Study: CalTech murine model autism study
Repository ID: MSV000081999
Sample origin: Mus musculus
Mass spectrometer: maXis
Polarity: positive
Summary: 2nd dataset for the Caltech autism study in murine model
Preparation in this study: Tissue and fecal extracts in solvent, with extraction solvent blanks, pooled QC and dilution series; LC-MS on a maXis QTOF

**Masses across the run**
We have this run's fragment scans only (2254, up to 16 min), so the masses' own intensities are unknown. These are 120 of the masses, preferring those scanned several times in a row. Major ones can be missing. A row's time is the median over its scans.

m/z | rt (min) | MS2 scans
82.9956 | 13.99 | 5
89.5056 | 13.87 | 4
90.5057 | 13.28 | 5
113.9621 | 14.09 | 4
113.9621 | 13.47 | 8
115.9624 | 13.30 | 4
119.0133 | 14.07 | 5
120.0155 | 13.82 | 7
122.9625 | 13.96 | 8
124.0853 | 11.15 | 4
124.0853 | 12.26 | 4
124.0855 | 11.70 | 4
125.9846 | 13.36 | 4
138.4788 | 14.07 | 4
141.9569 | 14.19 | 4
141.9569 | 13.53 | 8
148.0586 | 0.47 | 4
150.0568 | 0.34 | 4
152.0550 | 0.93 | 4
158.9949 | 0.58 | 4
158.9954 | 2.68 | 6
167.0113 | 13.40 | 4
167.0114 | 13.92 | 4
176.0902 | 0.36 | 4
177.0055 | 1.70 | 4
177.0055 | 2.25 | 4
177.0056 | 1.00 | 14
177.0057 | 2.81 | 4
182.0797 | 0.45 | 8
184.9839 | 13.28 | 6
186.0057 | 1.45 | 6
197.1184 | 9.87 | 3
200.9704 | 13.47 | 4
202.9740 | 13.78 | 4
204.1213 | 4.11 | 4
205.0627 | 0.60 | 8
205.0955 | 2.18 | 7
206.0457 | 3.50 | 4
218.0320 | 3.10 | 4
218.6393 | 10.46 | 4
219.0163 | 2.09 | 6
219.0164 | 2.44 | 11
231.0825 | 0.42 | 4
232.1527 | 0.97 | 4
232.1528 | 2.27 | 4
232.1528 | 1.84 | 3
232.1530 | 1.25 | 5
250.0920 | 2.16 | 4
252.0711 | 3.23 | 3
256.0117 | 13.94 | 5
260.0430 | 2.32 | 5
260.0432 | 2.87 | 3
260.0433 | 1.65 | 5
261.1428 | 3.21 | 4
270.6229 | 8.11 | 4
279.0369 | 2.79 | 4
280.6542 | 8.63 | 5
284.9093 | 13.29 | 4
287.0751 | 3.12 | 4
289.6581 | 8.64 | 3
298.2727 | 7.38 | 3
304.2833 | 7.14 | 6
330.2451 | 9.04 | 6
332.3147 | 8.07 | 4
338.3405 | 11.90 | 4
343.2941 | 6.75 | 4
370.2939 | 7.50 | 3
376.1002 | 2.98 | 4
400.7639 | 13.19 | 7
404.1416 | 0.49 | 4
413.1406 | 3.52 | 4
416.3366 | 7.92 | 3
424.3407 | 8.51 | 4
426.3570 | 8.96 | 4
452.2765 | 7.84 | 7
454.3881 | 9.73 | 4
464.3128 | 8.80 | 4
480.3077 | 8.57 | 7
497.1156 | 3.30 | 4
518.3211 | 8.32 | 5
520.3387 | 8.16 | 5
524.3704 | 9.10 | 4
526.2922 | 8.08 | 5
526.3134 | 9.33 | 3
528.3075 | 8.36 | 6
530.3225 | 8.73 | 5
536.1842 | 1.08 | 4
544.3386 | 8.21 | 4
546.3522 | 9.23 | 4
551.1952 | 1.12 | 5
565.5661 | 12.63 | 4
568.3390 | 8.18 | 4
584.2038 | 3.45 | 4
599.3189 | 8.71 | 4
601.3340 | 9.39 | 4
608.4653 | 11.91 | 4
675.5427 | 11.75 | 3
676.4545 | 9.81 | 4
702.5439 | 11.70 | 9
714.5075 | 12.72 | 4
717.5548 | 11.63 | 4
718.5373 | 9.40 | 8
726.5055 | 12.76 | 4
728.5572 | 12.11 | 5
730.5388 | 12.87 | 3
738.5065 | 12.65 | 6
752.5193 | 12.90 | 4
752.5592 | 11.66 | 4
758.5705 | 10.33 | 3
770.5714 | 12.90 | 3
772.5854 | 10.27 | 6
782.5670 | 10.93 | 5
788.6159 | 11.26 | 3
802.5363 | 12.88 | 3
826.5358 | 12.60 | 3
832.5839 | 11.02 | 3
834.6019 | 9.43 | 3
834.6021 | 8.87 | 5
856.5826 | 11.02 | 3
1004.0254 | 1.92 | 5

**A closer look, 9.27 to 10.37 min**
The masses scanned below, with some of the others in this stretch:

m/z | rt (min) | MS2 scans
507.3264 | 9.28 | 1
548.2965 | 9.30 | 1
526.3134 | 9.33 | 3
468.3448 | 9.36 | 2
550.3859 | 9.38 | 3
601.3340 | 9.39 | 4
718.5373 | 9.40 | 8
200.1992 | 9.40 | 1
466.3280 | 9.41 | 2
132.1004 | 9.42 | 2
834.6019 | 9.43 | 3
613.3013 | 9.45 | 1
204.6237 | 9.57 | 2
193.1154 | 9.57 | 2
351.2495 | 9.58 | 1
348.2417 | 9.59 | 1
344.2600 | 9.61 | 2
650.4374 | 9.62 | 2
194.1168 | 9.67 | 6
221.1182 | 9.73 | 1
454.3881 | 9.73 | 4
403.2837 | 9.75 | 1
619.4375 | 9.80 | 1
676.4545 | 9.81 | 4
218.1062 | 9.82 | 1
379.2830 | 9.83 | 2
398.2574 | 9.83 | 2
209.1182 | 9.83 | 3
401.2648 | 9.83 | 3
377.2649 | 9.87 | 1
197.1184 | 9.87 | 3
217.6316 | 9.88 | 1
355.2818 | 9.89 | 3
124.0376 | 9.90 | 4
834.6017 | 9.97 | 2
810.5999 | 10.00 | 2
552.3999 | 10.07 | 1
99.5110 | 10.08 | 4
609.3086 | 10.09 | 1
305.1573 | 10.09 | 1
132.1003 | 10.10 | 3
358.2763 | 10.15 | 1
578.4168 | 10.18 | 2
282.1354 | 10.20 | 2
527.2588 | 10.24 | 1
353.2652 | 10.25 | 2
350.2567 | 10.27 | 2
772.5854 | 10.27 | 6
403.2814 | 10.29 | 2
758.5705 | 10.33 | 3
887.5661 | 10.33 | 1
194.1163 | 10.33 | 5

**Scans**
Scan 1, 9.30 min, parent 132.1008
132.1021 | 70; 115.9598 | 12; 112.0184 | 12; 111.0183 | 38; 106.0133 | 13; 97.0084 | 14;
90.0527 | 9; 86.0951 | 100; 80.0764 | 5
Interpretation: Precursor loses CH2O2 to 86.0951. Tentatively Leucine, CC(C)CC(N)C(=O)O or a related isomer (C6H13NO2, [M+H]+). (p = 0.61) Class: Carboxylic acids and derivatives.

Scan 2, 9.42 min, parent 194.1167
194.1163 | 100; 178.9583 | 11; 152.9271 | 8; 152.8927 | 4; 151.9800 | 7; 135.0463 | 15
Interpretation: Tentative composition C11H16NO2+.

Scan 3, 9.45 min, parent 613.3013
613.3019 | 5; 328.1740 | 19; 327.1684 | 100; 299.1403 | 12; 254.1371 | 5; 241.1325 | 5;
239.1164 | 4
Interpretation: Tentative composition C35H41N4O6+. (p = 0.83) Class: Tetrapyrroles and derivatives.

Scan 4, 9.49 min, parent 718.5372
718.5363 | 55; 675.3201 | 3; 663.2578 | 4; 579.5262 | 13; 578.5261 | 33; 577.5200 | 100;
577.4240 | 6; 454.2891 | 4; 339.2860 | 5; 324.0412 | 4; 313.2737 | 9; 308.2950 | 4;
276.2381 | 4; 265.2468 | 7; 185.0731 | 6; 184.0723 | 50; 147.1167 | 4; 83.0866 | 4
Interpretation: The ion is C39H77NO8P+. A better scan would help confirm this.

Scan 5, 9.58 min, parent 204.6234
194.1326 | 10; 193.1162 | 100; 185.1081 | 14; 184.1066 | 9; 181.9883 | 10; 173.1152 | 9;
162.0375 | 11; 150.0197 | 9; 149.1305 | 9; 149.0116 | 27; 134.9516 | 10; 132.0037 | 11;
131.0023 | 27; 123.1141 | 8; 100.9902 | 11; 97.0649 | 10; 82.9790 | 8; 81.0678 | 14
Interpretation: No confident formula. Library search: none.

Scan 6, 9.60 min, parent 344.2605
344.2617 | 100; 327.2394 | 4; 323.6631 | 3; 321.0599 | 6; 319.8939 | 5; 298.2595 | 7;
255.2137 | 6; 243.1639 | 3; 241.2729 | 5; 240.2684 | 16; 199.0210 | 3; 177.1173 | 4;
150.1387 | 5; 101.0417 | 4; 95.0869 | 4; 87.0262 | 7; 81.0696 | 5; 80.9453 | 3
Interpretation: Tentative composition C19H38NO2S+. A better scan would help confirm this.

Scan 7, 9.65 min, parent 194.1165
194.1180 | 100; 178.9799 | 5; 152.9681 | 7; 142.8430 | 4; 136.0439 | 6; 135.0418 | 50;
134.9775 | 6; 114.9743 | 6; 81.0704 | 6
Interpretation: Precursor loses C3H9N to 135.0418. Candidate ion formulas, none certain: C11H16NO2+, score 0.40. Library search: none.

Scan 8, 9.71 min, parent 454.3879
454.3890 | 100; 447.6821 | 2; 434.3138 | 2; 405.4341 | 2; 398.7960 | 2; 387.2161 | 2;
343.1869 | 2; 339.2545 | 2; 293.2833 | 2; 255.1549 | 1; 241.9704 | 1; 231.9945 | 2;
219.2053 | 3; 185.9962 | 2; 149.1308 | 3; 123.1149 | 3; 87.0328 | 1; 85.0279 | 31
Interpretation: Tentative composition C27H52NO4+. (p = 0.87)

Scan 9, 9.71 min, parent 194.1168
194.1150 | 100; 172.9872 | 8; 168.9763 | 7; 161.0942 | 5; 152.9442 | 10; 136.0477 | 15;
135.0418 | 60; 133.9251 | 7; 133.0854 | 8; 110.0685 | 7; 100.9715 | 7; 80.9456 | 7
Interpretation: Precursor loses C3H9N to 135.0418. Tentative composition C11H16NO2+.

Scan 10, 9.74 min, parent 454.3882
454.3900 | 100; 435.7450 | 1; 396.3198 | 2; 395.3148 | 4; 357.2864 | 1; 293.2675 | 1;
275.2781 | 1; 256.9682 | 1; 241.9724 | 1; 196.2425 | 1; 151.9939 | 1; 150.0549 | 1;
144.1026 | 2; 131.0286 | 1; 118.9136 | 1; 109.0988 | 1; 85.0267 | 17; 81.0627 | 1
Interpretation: Precursor loses C3H9N to 395.3148. Candidate ion formulas, none certain: C27H52NO4+, score 0.61. If right, neutral C27H51NO4, [M+H]+. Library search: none.

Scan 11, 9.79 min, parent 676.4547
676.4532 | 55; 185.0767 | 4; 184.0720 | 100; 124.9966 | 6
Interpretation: C35H67NO9P+; most likely C35H66NO9P as [M+H]+. No structure assigned. (p = 0.80) Class: Glycerophospholipids.

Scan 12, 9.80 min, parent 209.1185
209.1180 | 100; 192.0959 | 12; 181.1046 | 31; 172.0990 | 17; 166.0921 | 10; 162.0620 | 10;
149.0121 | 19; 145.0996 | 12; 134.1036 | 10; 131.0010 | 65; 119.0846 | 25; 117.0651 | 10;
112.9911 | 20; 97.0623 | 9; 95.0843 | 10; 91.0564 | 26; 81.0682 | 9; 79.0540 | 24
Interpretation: No confident formula. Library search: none.

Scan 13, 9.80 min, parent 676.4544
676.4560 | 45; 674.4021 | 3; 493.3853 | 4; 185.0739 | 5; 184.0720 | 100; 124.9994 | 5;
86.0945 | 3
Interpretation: C35H67NO9P+; most likely C35H66NO9P as [M+H]+. No structure assigned. (p = 0.79) Class: Glycerophospholipids.

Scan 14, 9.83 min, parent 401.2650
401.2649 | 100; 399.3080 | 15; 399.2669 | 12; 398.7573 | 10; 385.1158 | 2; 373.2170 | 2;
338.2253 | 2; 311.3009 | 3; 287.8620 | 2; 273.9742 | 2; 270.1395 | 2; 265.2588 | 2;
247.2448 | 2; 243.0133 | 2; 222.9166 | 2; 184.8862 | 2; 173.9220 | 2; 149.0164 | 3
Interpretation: Tentative composition C23H38NaO4+. This ion alone may not settle the call.

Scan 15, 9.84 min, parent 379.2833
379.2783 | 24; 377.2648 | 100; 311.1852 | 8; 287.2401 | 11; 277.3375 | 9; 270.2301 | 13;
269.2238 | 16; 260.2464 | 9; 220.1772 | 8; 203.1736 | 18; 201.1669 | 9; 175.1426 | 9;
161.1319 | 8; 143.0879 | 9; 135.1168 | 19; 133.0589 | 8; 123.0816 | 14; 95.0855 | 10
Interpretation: Tentative composition C23H39O4+. Some main peaks are unassigned, so the spectrum may be mixed.

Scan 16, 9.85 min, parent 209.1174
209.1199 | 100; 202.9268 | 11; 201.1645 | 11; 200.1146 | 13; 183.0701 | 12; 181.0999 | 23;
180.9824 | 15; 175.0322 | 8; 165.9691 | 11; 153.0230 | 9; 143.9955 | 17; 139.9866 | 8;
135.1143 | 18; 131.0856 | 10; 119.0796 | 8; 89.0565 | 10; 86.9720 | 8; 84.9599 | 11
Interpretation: No confident formula. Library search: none.

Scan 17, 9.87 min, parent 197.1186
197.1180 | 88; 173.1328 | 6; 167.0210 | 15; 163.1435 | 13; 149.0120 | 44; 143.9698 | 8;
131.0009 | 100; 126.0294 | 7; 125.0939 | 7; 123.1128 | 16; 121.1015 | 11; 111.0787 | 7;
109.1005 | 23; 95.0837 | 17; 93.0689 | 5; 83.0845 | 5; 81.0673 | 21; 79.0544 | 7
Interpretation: No confident formula. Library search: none.

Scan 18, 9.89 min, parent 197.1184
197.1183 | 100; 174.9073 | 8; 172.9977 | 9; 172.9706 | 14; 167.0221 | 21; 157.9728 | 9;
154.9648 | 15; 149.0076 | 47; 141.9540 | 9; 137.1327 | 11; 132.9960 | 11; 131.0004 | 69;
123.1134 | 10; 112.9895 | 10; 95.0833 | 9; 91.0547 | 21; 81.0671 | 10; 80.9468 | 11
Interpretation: No confident formula. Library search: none.

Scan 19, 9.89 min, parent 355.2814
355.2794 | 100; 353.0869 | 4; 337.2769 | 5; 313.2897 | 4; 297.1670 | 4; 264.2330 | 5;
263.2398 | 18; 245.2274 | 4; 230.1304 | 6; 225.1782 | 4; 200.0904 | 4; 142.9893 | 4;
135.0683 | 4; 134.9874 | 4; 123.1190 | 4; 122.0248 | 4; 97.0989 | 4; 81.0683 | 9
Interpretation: The ion is C21H39O4+. A better scan would help confirm this.

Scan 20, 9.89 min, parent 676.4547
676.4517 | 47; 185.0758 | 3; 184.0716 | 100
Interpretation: C35H67NO9P+; most likely C35H66NO9P as [M+H]+. No structure assigned. (p = 0.82) Class: Glycerophospholipids.

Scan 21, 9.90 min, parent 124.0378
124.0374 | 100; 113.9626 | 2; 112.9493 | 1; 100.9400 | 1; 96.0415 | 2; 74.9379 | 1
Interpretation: Precursor loses CO to 96.0415. Tentative composition C6H6NO2+. A better scan would help confirm this.

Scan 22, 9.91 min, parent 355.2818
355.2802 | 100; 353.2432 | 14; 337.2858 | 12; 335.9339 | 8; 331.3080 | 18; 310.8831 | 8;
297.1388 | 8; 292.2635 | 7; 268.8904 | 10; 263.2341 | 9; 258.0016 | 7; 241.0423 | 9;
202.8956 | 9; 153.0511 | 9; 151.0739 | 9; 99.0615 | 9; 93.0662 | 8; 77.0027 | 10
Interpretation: The ion is C21H39O4+. A better scan would help confirm this.

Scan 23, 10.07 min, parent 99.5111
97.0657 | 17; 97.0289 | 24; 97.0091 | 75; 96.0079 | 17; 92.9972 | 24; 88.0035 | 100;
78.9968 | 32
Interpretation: No confident formula. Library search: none.

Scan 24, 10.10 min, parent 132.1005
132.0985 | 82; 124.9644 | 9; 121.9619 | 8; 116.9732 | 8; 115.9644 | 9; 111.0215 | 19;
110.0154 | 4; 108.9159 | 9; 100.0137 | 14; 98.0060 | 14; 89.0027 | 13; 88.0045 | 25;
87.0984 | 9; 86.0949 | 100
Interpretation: Precursor loses CH2O2 to 86.0949. Candidate ion formulas, none certain: C6H14NO2+, score 0.10. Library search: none.

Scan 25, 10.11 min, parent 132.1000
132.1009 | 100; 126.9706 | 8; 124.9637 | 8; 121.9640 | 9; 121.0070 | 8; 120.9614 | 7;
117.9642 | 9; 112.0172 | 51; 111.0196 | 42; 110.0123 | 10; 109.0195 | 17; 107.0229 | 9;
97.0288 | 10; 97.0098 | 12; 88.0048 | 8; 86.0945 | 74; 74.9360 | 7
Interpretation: Precursor loses CH2O2 to 86.0945. No confident formula. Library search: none.

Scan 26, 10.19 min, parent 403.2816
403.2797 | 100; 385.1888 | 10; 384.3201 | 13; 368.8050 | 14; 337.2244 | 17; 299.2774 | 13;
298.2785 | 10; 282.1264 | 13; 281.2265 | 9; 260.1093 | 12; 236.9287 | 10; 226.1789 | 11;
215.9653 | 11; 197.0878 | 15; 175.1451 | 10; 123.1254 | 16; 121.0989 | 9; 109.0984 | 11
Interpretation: Tentative composition C23H40NaO4+. This ion alone may not settle the call. Some main peaks are unassigned, so the spectrum may be mixed.

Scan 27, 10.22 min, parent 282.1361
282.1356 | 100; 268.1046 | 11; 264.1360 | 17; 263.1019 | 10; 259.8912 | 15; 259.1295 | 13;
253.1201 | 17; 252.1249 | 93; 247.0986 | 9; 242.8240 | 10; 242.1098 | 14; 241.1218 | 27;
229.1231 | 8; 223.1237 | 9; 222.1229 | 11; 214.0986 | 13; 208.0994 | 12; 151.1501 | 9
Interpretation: Precursor loses CH2O to 252.1249. Candidate ion formulas, none certain: C14H21ClN3O+, score 0.12. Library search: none.

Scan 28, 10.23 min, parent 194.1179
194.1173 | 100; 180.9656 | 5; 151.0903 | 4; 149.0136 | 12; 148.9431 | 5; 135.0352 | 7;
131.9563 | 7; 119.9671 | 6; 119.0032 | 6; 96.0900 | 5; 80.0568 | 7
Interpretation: Tentative composition C11H16NO2+. A better scan would help confirm this.

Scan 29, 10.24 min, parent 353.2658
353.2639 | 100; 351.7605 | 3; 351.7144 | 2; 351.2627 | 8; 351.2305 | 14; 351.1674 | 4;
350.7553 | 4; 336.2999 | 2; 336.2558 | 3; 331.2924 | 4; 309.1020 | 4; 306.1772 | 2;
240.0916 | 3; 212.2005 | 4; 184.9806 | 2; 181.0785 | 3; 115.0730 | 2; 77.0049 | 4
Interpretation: The ion is C19H38NaO4+. This ion alone may not settle the call.

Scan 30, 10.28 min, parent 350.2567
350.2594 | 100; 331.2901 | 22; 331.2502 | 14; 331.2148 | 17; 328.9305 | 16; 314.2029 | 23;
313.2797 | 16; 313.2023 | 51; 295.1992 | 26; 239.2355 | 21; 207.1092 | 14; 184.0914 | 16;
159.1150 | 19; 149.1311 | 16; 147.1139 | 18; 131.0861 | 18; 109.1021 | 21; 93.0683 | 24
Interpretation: No confident formula. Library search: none.

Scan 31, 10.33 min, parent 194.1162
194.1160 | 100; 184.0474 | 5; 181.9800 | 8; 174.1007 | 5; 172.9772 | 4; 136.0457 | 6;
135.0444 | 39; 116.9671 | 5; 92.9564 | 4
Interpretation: The ion is C11H16NO2+. A better scan would help confirm this.

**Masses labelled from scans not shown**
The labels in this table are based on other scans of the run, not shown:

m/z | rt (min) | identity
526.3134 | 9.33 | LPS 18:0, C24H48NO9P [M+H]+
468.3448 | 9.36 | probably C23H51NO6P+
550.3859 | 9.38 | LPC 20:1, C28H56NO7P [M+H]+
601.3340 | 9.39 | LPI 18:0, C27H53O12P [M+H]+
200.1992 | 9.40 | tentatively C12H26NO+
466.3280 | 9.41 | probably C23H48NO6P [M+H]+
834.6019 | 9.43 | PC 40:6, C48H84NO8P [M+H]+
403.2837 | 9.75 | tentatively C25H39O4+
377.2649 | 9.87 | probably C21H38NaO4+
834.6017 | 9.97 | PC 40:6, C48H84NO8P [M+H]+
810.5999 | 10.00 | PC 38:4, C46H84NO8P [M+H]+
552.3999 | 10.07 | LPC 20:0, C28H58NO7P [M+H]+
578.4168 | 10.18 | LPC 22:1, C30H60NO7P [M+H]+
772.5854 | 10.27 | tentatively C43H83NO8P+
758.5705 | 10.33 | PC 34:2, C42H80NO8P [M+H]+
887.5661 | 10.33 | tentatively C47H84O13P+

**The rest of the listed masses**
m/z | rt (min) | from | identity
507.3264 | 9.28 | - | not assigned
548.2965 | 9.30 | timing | probably [M+Na]+ of the molecule that gives 526.3134 (LPS 18:0)
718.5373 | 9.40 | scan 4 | probably C39H77NO8P+
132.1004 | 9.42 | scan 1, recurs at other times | tentatively Leucine or an isomer, C6H13NO2 [M+H]+ (perhaps background, or a peak's tail)
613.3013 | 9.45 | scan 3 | tentatively C35H41N4O6+
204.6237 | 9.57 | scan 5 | not assigned
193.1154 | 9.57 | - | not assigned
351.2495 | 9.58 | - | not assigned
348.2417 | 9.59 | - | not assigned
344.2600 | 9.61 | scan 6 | tentatively C19H38NO2S+
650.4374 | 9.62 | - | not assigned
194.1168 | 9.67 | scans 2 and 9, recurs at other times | tentatively C11H16NO2+ (perhaps background, or a peak's tail)
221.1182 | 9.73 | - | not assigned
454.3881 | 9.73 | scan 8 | tentatively C27H52NO4+
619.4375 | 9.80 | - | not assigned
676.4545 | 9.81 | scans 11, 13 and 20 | probably C35H66NO9P [M+H]+
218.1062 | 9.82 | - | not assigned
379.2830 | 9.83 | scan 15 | tentatively C23H39O4+ (the spectrum may be mixed)
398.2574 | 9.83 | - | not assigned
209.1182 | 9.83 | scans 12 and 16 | not assigned
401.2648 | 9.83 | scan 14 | tentatively C23H38NaO4+
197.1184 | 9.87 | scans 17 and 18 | not assigned
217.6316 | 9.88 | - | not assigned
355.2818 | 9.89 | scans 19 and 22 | probably C21H39O4+
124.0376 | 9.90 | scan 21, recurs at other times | tentatively C6H6NO2+ (perhaps background, or a peak's tail)
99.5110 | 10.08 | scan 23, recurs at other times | not assigned (perhaps background, or a peak's tail)
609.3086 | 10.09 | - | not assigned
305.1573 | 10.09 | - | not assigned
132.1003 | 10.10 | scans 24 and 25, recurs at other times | not assigned (perhaps background, or a peak's tail)
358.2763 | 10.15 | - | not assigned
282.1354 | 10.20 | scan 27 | not assigned
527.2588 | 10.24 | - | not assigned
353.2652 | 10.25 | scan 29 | probably C19H38NaO4+
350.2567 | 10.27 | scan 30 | not assigned
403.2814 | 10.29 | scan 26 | tentatively C23H40NaO4+ (the spectrum may be mixed)
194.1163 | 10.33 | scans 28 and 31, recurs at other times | tentatively C11H16NO2+ (perhaps background, or a peak's tail)

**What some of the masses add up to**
- At 9.33 min, 2 masses probably come from one molecule, LPS 18:0 (C24H48NO9P): 526.3134 [M+H]+ and 548.2965 [M+Na]+.